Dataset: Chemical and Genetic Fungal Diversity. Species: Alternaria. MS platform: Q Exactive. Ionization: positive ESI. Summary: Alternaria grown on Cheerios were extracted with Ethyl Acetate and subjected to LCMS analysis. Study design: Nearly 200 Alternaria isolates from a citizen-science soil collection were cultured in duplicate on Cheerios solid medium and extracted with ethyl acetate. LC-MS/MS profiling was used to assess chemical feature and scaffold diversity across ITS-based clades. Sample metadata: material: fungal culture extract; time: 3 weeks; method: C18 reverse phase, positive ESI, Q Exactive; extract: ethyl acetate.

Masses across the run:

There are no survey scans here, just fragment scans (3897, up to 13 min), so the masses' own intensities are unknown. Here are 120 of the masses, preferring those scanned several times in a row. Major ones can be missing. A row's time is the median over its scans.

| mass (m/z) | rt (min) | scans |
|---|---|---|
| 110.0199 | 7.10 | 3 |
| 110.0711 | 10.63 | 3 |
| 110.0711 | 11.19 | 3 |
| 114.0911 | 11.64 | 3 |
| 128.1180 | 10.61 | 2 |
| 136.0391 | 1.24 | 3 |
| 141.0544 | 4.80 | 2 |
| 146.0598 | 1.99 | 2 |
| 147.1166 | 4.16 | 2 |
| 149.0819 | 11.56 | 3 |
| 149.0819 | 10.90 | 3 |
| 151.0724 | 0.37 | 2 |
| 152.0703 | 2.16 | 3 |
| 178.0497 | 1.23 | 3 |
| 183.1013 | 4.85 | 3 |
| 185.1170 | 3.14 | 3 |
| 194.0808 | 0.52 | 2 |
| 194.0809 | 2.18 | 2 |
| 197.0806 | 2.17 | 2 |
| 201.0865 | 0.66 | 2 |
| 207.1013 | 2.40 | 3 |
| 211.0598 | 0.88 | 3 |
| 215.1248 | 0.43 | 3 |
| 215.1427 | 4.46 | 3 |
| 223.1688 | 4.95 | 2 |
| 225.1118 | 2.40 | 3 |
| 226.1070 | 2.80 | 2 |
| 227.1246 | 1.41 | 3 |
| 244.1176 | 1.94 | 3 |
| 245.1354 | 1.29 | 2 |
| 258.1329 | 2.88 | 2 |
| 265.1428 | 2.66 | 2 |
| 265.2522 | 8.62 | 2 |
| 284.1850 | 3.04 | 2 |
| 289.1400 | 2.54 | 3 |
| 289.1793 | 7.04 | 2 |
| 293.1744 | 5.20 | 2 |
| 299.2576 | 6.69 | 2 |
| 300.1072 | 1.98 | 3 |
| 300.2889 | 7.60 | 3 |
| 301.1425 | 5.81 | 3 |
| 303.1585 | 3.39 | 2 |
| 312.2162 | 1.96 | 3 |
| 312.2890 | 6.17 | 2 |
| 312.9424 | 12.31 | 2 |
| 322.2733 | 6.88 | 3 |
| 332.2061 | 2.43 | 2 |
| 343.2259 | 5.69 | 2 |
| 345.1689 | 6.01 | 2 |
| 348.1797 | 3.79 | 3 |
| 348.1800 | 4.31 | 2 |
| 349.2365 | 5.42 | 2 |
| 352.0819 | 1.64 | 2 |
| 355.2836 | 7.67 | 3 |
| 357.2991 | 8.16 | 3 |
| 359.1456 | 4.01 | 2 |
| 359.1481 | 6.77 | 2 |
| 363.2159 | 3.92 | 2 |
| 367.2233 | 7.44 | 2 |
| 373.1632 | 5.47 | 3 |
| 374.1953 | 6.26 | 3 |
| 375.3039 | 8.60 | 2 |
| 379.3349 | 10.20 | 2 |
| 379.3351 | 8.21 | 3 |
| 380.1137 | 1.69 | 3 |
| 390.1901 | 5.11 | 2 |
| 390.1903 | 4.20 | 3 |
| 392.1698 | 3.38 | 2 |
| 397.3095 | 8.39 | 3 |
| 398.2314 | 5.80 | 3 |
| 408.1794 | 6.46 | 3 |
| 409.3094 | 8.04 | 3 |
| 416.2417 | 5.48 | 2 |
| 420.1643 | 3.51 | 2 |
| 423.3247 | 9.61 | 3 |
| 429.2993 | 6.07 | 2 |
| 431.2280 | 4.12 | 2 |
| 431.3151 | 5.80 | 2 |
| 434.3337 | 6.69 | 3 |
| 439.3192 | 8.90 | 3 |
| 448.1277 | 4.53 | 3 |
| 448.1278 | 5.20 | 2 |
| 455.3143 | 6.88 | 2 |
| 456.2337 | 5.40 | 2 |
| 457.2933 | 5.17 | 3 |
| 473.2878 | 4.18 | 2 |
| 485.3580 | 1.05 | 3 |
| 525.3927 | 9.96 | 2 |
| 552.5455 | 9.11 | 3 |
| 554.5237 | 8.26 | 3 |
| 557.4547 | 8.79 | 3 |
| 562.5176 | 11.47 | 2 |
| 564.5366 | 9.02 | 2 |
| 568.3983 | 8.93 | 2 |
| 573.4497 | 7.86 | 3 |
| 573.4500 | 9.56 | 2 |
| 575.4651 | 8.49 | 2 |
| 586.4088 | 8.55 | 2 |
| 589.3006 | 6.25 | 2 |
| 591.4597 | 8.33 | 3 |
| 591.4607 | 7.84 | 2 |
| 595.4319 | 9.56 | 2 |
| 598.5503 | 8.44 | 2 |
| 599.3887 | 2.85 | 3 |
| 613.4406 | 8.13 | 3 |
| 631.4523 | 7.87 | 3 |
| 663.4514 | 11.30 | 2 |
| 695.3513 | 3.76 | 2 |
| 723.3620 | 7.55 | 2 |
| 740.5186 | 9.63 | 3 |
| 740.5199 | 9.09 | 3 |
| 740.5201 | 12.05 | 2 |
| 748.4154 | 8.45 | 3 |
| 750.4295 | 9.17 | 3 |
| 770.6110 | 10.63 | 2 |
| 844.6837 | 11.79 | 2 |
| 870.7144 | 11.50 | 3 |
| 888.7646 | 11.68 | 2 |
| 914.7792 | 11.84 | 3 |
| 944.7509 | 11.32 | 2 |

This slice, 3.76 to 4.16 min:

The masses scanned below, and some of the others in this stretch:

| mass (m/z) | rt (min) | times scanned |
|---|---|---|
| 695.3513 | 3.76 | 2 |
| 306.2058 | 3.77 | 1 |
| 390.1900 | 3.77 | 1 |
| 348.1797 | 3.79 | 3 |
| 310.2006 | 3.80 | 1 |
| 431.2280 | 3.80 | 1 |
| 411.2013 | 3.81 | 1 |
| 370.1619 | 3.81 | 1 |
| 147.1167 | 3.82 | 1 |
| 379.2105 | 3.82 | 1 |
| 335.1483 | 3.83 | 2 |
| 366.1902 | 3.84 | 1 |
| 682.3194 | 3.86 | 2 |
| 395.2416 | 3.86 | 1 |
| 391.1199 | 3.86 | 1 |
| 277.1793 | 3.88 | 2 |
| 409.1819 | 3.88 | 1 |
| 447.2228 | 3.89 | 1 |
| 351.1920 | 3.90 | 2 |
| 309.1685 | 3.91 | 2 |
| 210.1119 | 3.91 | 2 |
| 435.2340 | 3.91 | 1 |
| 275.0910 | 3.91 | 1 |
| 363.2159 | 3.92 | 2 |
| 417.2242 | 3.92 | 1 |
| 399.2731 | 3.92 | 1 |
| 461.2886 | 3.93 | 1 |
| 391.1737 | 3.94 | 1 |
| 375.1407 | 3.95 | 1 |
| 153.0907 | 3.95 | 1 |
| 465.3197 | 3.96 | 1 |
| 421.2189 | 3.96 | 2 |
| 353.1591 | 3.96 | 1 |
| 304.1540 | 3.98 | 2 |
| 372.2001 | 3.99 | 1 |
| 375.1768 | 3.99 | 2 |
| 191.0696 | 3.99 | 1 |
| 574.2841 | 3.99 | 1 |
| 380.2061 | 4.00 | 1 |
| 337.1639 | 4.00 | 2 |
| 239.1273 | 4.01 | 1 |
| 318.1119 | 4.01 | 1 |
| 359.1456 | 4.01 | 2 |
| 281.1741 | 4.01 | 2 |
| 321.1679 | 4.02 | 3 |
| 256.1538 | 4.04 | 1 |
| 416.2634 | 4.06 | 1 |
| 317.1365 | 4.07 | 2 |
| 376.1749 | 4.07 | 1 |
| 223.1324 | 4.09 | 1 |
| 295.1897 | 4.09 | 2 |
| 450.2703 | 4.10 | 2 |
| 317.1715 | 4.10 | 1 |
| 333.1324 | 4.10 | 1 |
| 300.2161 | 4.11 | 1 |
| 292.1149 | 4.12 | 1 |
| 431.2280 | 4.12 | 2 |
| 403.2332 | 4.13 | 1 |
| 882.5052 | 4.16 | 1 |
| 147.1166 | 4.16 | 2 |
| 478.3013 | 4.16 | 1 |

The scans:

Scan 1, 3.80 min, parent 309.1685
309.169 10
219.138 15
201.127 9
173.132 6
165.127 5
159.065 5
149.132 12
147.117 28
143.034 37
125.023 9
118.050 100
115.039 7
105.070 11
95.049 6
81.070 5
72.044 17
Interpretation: Ion formula probably C17H25O5+. This scan alone may not settle the call. Much of the strong signal is not assigned to this ion.

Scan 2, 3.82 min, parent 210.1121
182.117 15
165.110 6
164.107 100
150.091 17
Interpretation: The ion is C11H16NO3+.
Annotated peaks:
- 182.117 C10H16NO2+ loss of CO
- 164.107 C10H14NO+ loss of CH2O2
- 150.091 C9H12NO+ loss of C2H4O2

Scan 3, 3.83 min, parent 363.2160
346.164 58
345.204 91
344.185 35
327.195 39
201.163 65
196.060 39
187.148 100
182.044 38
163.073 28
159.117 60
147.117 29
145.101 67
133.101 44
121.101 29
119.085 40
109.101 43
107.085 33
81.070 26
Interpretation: Likely formula C21H30O5 ([M+H]+, ion C21H31O5+).
Annotated peaks:
- 327.195 C21H27O3+ loss of 2 H2O
- 201.163 C15H21+
- 187.148 C14H19+
- 159.117 C12H15+
- 145.101 C11H13+
- 119.085 C9H11+
- 109.101 C8H13+
- 107.085 C8H11+
- 81.070 C6H9+

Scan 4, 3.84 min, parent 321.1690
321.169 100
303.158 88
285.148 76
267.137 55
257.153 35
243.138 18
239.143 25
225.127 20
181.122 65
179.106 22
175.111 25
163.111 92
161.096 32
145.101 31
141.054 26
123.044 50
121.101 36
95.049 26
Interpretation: The ion is C18H25O5+.
Annotated peaks:
- 321.169 C18H25O5+ precursor
- 303.158 C18H23O4+ loss of H2O
- 285.148 C18H21O3+ loss of 2 H2O
- 267.137 C18H19O2+ loss of 3 H2O
- 257.153 C17H21O2+ loss of CH2O2 + H2O
- 243.138 C16H19O2+ loss of C2H6O3
- 239.143 C17H19O+
- 225.127 C16H17O+
- 181.122 C11H17O2+
- 179.106 C11H15O2+
- 175.111 C12H15O+
- 163.111 C11H15O+
- 161.096 C11H13O+
- 145.101 C11H13+
- 141.054 C7H9O3+
- 123.044 C7H7O2+
- 95.049 C6H7O+

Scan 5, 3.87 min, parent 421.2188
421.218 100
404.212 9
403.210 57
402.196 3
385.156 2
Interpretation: Likely formula C21H34O7 ([M+Na]+, ion C21H34NaO7+).

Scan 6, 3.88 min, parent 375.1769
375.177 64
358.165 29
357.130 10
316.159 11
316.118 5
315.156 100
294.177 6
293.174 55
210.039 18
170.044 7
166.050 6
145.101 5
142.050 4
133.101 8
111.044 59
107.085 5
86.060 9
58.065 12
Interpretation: Likely formula C19H28O6 ([M+Na]+, ion C19H28NaO6+).
Annotated peaks:
- 375.177 C19H28NaO6+ precursor
- 315.156 C17H24NaO4+ loss of C2H4O2
- 293.174 C17H25O4+ loss of C2H3NaO2
- 145.101 C11H13+
- 111.044 C6H7O2+
- 107.085 C8H11+

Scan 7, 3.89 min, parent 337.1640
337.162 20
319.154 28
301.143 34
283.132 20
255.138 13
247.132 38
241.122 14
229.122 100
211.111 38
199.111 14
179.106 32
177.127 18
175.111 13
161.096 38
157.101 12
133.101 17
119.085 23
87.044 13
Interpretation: Likely formula C18H24O6 ([M+H]+, ion C18H25O6+).
Annotated peaks:
- 337.162 C18H25O6+ precursor
- 319.154 C18H23O5+ loss of H2O
- 301.143 C18H21O4+ loss of 2 H2O
- 283.132 C18H19O3+ loss of 3 H2O
- 255.138 C17H19O2+
- 247.132 C15H19O3+ loss of C3H6O3
- 241.122 C16H17O2+
- 229.122 C15H17O2+
- 211.111 C15H15O+
- 199.111 C14H15O+
- 179.106 C11H15O2+
- 177.127 C12H17O+
- 175.111 C12H15O+
- 161.096 C11H13O+
- 157.101 C12H13+
- 119.085 C9H11+
- 87.044 C4H7O2+
Possible structures for C18H24O6 [M+H]+ (probability):
- Dihydrotetrodecamycin, CC1OC(=O)C2=C1OC1C(O)C3(O)CCCCC3C(C)(C2=O)C1C: 0.25
- not listed: 0.75

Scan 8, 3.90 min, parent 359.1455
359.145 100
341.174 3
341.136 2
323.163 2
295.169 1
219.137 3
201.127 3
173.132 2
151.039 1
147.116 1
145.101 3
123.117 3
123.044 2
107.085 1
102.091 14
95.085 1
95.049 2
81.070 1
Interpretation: Comes out with scan 7, and together they fit one molecule, C18H24O6, as [M+H]+ there and [M+Na]+ here. The ion is then C18H24NaO6+.
Annotated peaks:
- 359.145 C18H24NaO6+ precursor
- 341.136 C18H22NaO5+ loss of H2O
- 219.137 C14H19O2+
- 201.127 C14H17O+
- 173.132 C13H17+
- 151.039 C8H7O3+
- 145.101 C11H13+
- 123.117 C9H15+
- 123.044 C7H7O2+
- 107.085 C8H11+
- 95.085 C7H11+
- 95.049 C6H7O+
- 81.070 C6H9+
Possible structures for C18H24O6 [M+Na]+ (probability):
- Dihydrotetrodecamycin, CC1OC(=O)C2=C1OC1C(O)C3(O)CCCCC3C(C)(C2=O)C1C: 0.19
- not listed: 0.81

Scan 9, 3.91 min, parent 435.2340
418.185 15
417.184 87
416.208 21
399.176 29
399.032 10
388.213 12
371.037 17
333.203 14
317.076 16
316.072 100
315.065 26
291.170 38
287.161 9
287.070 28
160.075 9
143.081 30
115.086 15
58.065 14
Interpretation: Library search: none. Formula: undetermined. By mass alone: 143.081 C6H11N2O2+, 115.086 C5H11N2O+, 58.065 C3H8N+.

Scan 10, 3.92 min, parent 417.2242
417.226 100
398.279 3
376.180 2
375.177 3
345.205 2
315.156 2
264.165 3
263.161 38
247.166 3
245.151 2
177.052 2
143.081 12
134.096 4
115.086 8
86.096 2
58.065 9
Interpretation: Likely formula C22H34O6 ([M+Na]+, ion C22H34NaO6+).
Annotated peaks:
- 417.226 C22H34NaO6+ precursor
- 375.177 C19H28NaO6+ loss of C3H6
- 345.205 C21H29O4+
- 315.156 C17H24NaO4+
- 263.161 C14H24NaO3+
- 247.166 C14H24NaO2+
- 245.151 C14H22NaO2+
- 177.052 C8H10NaO3+

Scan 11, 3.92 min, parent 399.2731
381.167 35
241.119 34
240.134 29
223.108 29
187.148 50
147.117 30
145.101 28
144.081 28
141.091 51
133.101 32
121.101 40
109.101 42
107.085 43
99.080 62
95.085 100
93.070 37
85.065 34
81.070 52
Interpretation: Ion formula probably C22H39O6+.
Annotated peaks:
- 240.134 C13H20O4+•
- 187.148 C14H19+
- 145.101 C11H13+
- 141.091 C8H13O2+
- 109.101 C8H13+
- 107.085 C8H11+
- 99.080 C6H11O+
- 95.085 C7H11+
- 93.070 C7H9+
- 85.065 C5H9O+
- 81.070 C6H9+

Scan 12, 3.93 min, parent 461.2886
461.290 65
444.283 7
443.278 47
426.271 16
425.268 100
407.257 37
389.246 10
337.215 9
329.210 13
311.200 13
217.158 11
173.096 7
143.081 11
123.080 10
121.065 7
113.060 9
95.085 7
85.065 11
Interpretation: Likely formula C27H40O6 ([M+H]+, ion C27H41O6+). Likely class: Steroids and steroid derivatives.
Annotated peaks:
- 461.290 C27H41O6+ precursor
- 443.278 C27H39O5+ loss of H2O
- 425.268 C27H37O4+ loss of 2 H2O
- 407.257 C27H35O3+ loss of 3 H2O
- 389.246 C27H33O2+
- 329.210 C21H29O3+
- 311.200 C21H27O2+
- 217.158 C15H21O+
- 173.096 C12H13O+
- 123.080 C8H11O+
- 121.065 C8H9O+
- 113.060 C6H9O2+
- 95.085 C7H11+
- 85.065 C5H9O+

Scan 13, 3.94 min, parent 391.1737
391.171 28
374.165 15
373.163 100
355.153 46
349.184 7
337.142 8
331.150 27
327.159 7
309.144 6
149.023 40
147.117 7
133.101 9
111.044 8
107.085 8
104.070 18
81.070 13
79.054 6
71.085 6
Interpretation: The ion is C21H27O7+.
Annotated peaks:
- 391.171 C21H27O7+ precursor
- 373.163 C21H25O6+ loss of H2O
- 355.153 C21H23O5+ loss of 2 H2O
- 337.142 C21H21O4+ loss of 3 H2O
- 327.159 C20H23O4+ loss of CH2O2 + H2O
- 149.023 C8H5O3+
- 111.044 C6H7O2+
- 107.085 C8H11+
- 81.070 C6H9+
- 79.054 C6H7+
- 71.085 C5H11+

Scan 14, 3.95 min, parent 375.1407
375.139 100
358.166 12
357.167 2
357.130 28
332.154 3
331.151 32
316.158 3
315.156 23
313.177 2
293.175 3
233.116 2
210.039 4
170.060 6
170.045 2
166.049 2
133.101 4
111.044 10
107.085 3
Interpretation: Likely formula C18H24O7 ([M+Na]+, ion C18H24NaO7+).
Annotated peaks:
- 375.139 C18H24NaO7+ precursor
- 357.130 C18H22NaO6+ loss of H2O
- 331.151 C17H24NaO5+ loss of CO2
- 111.044 C6H7O2+
- 107.085 C8H11+

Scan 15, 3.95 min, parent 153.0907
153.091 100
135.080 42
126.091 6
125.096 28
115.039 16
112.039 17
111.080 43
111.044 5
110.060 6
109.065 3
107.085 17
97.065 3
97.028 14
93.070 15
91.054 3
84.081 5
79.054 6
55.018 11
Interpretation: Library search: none. Formula: undetermined. Losses from the precursor: H2O to 135.080, CO to 125.096, C2H2O to 111.080, CH2O2 to 107.085. By mass alone: 135.080 C9H11O+, 125.096 C8H13O+, 111.080 C7H11O+, 111.044 C6H7O2+, 110.060 C6H8NO+, 109.065 C7H9O+, 107.085 C8H11+, 97.065 C6H9O+, 97.028 C5H5O2+, 93.070 C7H9+, 91.054 C7H7+, 84.081 C5H10N+, 79.054 C6H7+, 55.018 C3H3O+.

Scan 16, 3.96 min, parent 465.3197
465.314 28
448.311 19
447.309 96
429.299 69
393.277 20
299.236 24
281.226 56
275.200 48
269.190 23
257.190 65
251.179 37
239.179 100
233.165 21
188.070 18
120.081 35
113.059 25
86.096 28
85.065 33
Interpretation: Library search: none. Formula: undetermined. Losses from the precursor: H2O to 447.309, 2 H2O to 429.299. By mass alone: 120.081 C8H10N+, 113.059 C6H9O2+, 86.096 C5H12N+, 85.065 C5H9O+. Possible markers: 120.081 (phenylalanine immonium), 86.096 (leucine or isoleucine immonium).

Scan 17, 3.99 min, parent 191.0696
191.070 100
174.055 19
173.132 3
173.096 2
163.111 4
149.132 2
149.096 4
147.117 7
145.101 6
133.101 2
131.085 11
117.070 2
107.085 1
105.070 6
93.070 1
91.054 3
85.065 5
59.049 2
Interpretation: Ion formula probably C11H11O3+. This scan alone may not settle the call.

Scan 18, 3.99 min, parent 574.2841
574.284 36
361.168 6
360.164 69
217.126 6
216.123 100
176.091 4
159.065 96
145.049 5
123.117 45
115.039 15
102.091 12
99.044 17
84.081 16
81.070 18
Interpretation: Ion formula probably C27H44NO12+.
Annotated peaks:
- 574.284 C27H44NO12+ precursor
- 360.164 C16H26NO8+
- 216.123 C10H18NO4+
- 176.091 C7H14NO4+
- 159.065 C7H11O4+
- 145.049 C6H9O4+
- 123.117 C9H15+
- 115.039 C5H7O3+
- 102.091 C5H12NO+
- 99.044 C5H7O2+
- 84.081 C5H10N+
- 81.070 C6H9+

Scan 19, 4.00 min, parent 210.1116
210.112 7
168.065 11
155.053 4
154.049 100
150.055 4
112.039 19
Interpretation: Likely formula C11H15NO3 ([M+H]+, ion C11H16NO3+).
Annotated peaks:
- 210.112 C11H16NO3+ precursor
- 168.065 C8H10NO3+ loss of C3H6
- 154.049 C7H8NO3+ loss of C4H8
- 150.055 C8H8NO2+ loss of C3H8O
- 112.039 C5H6NO2+ loss of C6H10O

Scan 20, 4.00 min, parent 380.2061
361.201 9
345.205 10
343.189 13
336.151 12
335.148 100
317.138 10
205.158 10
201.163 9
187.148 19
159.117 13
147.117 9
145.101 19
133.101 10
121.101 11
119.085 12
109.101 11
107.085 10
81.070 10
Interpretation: Likely formula C20H26O6 ([M+NH4]+, ion C20H30NO6+).
Annotated peaks:
- 335.148 C18H23O6+ loss of C2H7N
- 317.138 C18H21O5+
- 205.158 C14H21O+
- 201.163 C15H21+
- 187.148 C14H19+
- 159.117 C12H15+
- 145.101 C11H13+
- 119.085 C9H11+
- 109.101 C8H13+
- 107.085 C8H11+
- 81.070 C6H9+

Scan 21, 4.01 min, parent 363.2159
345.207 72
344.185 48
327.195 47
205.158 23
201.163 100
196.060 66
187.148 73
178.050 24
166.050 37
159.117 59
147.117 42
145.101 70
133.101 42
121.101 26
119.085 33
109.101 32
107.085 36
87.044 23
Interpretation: Likely formula C21H30O5 ([M+H]+, ion C21H31O5+).
Annotated peaks:
- 327.195 C21H27O3+ loss of 2 H2O
- 205.158 C14H21O+
- 201.163 C15H21+
- 187.148 C14H19+
- 159.117 C12H15+
- 145.101 C11H13+
- 119.085 C9H11+
- 109.101 C8H13+
- 107.085 C8H11+
- 87.044 C4H7O2+

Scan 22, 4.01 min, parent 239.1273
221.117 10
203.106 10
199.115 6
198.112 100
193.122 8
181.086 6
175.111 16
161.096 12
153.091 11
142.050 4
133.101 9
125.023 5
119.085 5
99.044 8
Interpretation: Likely formula C13H18O4 ([M+H]+, ion C13H19O4+). Much of the strong signal is not assigned to this ion.

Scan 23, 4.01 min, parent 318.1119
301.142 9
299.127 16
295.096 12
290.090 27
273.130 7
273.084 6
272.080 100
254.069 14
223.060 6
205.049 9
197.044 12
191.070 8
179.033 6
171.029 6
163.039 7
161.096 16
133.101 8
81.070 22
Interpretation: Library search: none. Formula: undetermined. By mass alone: 171.029 C7H7O5+, 81.070 C6H9+.

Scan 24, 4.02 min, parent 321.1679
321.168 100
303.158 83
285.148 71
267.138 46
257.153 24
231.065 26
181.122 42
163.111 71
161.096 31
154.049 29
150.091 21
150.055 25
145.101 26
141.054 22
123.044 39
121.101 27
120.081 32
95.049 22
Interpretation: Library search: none. Formula: undetermined. Losses from the precursor: H2O to 303.158, 2 H2O to 285.148, 3 H2O to 267.138, CH2O2 + H2O to 257.153. By mass alone: 163.111 C11H15O+, 150.091 C9H12NO+, 145.101 C11H13+, 141.054 C7H9O3+, 123.044 C7H7O2+, 120.081 C8H10N+, 95.049 C6H7O+. Possible markers: 120.081 (phenylalanine immonium).

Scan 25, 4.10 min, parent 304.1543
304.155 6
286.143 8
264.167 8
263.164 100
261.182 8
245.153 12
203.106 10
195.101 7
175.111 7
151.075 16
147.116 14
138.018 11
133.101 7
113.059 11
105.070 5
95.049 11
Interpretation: Likely formula C17H21NO4 ([M+H]+, ion C17H22NO4+). Much of the strong signal is not assigned to this ion.

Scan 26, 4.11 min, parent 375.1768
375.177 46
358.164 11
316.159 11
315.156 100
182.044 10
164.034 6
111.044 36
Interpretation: Likely formula C19H28O6 ([M+Na]+, ion C19H28NaO6+).
Annotated peaks:
- 375.177 C19H28NaO6+ precursor
- 315.156 C17H24NaO4+ loss of C2H4O2
- 111.044 C6H7O2+

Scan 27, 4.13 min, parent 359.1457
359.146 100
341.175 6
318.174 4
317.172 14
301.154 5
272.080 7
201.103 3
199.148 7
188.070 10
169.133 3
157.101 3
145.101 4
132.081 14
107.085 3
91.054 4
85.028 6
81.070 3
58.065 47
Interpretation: This mass peaks at the same time as that of scan 7, and together they fit one molecule, C18H24O6, as [M+H]+ there and [M+Na]+ here. The ion is then C18H24NaO6+.

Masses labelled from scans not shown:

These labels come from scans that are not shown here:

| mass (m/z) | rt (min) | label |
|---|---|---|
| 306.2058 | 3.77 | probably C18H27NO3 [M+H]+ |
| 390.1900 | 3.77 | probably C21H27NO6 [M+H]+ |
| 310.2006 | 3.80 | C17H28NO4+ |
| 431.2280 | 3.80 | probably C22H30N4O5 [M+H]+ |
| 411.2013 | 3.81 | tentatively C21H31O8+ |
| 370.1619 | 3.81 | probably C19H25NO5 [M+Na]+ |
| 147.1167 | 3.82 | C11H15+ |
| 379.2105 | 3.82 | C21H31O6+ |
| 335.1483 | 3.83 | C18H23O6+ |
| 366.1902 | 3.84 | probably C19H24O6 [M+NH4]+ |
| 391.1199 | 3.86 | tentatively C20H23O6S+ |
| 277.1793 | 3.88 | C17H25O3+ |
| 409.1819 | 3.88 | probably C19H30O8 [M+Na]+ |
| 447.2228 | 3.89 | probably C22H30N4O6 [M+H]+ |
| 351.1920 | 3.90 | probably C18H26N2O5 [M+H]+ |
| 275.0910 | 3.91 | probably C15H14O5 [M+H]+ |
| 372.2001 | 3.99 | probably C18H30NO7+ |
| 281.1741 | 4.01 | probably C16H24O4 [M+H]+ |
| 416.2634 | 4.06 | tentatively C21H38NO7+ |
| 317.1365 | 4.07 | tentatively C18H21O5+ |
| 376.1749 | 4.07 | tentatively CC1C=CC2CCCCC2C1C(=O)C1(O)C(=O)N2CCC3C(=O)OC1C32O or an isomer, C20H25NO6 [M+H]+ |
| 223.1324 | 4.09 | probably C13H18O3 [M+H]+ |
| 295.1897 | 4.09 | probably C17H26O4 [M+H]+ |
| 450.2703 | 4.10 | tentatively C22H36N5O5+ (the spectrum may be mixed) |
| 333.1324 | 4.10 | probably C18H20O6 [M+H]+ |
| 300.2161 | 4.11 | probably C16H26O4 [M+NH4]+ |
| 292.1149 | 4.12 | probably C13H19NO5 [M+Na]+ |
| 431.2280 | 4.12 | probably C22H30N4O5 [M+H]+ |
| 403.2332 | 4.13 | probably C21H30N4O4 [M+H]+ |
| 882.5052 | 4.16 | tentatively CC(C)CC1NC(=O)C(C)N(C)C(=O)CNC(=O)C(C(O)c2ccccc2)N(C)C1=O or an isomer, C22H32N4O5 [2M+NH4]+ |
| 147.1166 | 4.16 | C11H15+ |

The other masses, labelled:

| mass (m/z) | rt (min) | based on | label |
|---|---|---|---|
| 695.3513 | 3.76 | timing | probably [2M+H]+ of the molecule that gives 370.1619 (C19H25NO5) |
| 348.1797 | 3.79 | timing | probably [M+H]+ of the molecule that gives 370.1619 (C19H25NO5) |
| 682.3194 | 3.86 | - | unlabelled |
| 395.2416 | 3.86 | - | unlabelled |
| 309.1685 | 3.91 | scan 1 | tentatively C17H25O5+ (the spectrum may be mixed) |
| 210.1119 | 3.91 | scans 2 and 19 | probably C11H15NO3 [M+H]+ |
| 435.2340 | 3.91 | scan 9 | unlabelled |
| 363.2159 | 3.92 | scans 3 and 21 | probably C21H30O5 [M+H]+ |
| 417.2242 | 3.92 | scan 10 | probably C22H34O6 [M+Na]+ |
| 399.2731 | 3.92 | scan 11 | tentatively C22H39O6+ |
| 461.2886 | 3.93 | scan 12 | probably C27H40O6 [M+H]+ |
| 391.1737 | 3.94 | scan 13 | C21H27O7+ |
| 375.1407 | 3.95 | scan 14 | probably C18H24O7 [M+Na]+ |
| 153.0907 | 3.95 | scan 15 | unlabelled |
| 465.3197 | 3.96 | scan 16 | unlabelled |
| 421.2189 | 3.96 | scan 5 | probably C21H34O7 [M+Na]+ |
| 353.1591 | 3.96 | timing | probably [M+H]+ of the molecule that gives 375.1407 (C18H24O7) |
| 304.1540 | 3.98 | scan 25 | probably C17H21NO4 [M+H]+ (the spectrum may be mixed) |
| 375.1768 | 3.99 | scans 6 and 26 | probably C19H28O6 [M+Na]+ |
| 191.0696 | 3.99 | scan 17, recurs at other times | tentatively C11H11O3+ (perhaps background, or a peak's tail) |
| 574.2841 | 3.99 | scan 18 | tentatively C27H44NO12+ |
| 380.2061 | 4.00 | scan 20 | probably C20H26O6 [M+NH4]+ |
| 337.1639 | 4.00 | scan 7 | probably C18H24O6 [M+H]+ |
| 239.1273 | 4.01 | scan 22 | probably C13H18O4 [M+H]+ (the spectrum may be mixed) |
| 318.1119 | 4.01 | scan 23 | unlabelled |
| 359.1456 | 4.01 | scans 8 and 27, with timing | probably [M+Na]+ of the molecule that gives 337.1639 (C18H24O6) |
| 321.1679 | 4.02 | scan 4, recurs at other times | C18H25O5+ (perhaps background, or a peak's tail) |
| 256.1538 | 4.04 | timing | probably [M+NH4]+ of the molecule that gives 239.1273 (C13H18O4) |
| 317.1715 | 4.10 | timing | probably [M+Na]+ of the molecule that gives 295.1897 (C17H26O4) |
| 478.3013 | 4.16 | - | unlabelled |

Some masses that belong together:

- At 3.81 min, 3 masses probably come from one molecule, C19H25NO5: 370.1619 [M+Na]+, 348.1797 [M+H]+ and 695.3513 [2M+H]+.
- At 3.95 min, 2 masses probably come from one molecule, C18H24O7: 375.1407 [M+Na]+ and 353.1591 [M+H]+.
- At 4.00 min, 2 masses probably come from one molecule, C18H24O6: 337.1639 [M+H]+ and 359.1456 [M+Na]+.
- At 4.01 min, 2 masses probably come from one molecule, C13H18O4: 239.1273 [M+H]+ and 256.1538 [M+NH4]+.
- At 4.09 min, 2 masses probably come from one molecule, C17H26O4: 295.1897 [M+H]+ and 317.1715 [M+Na]+.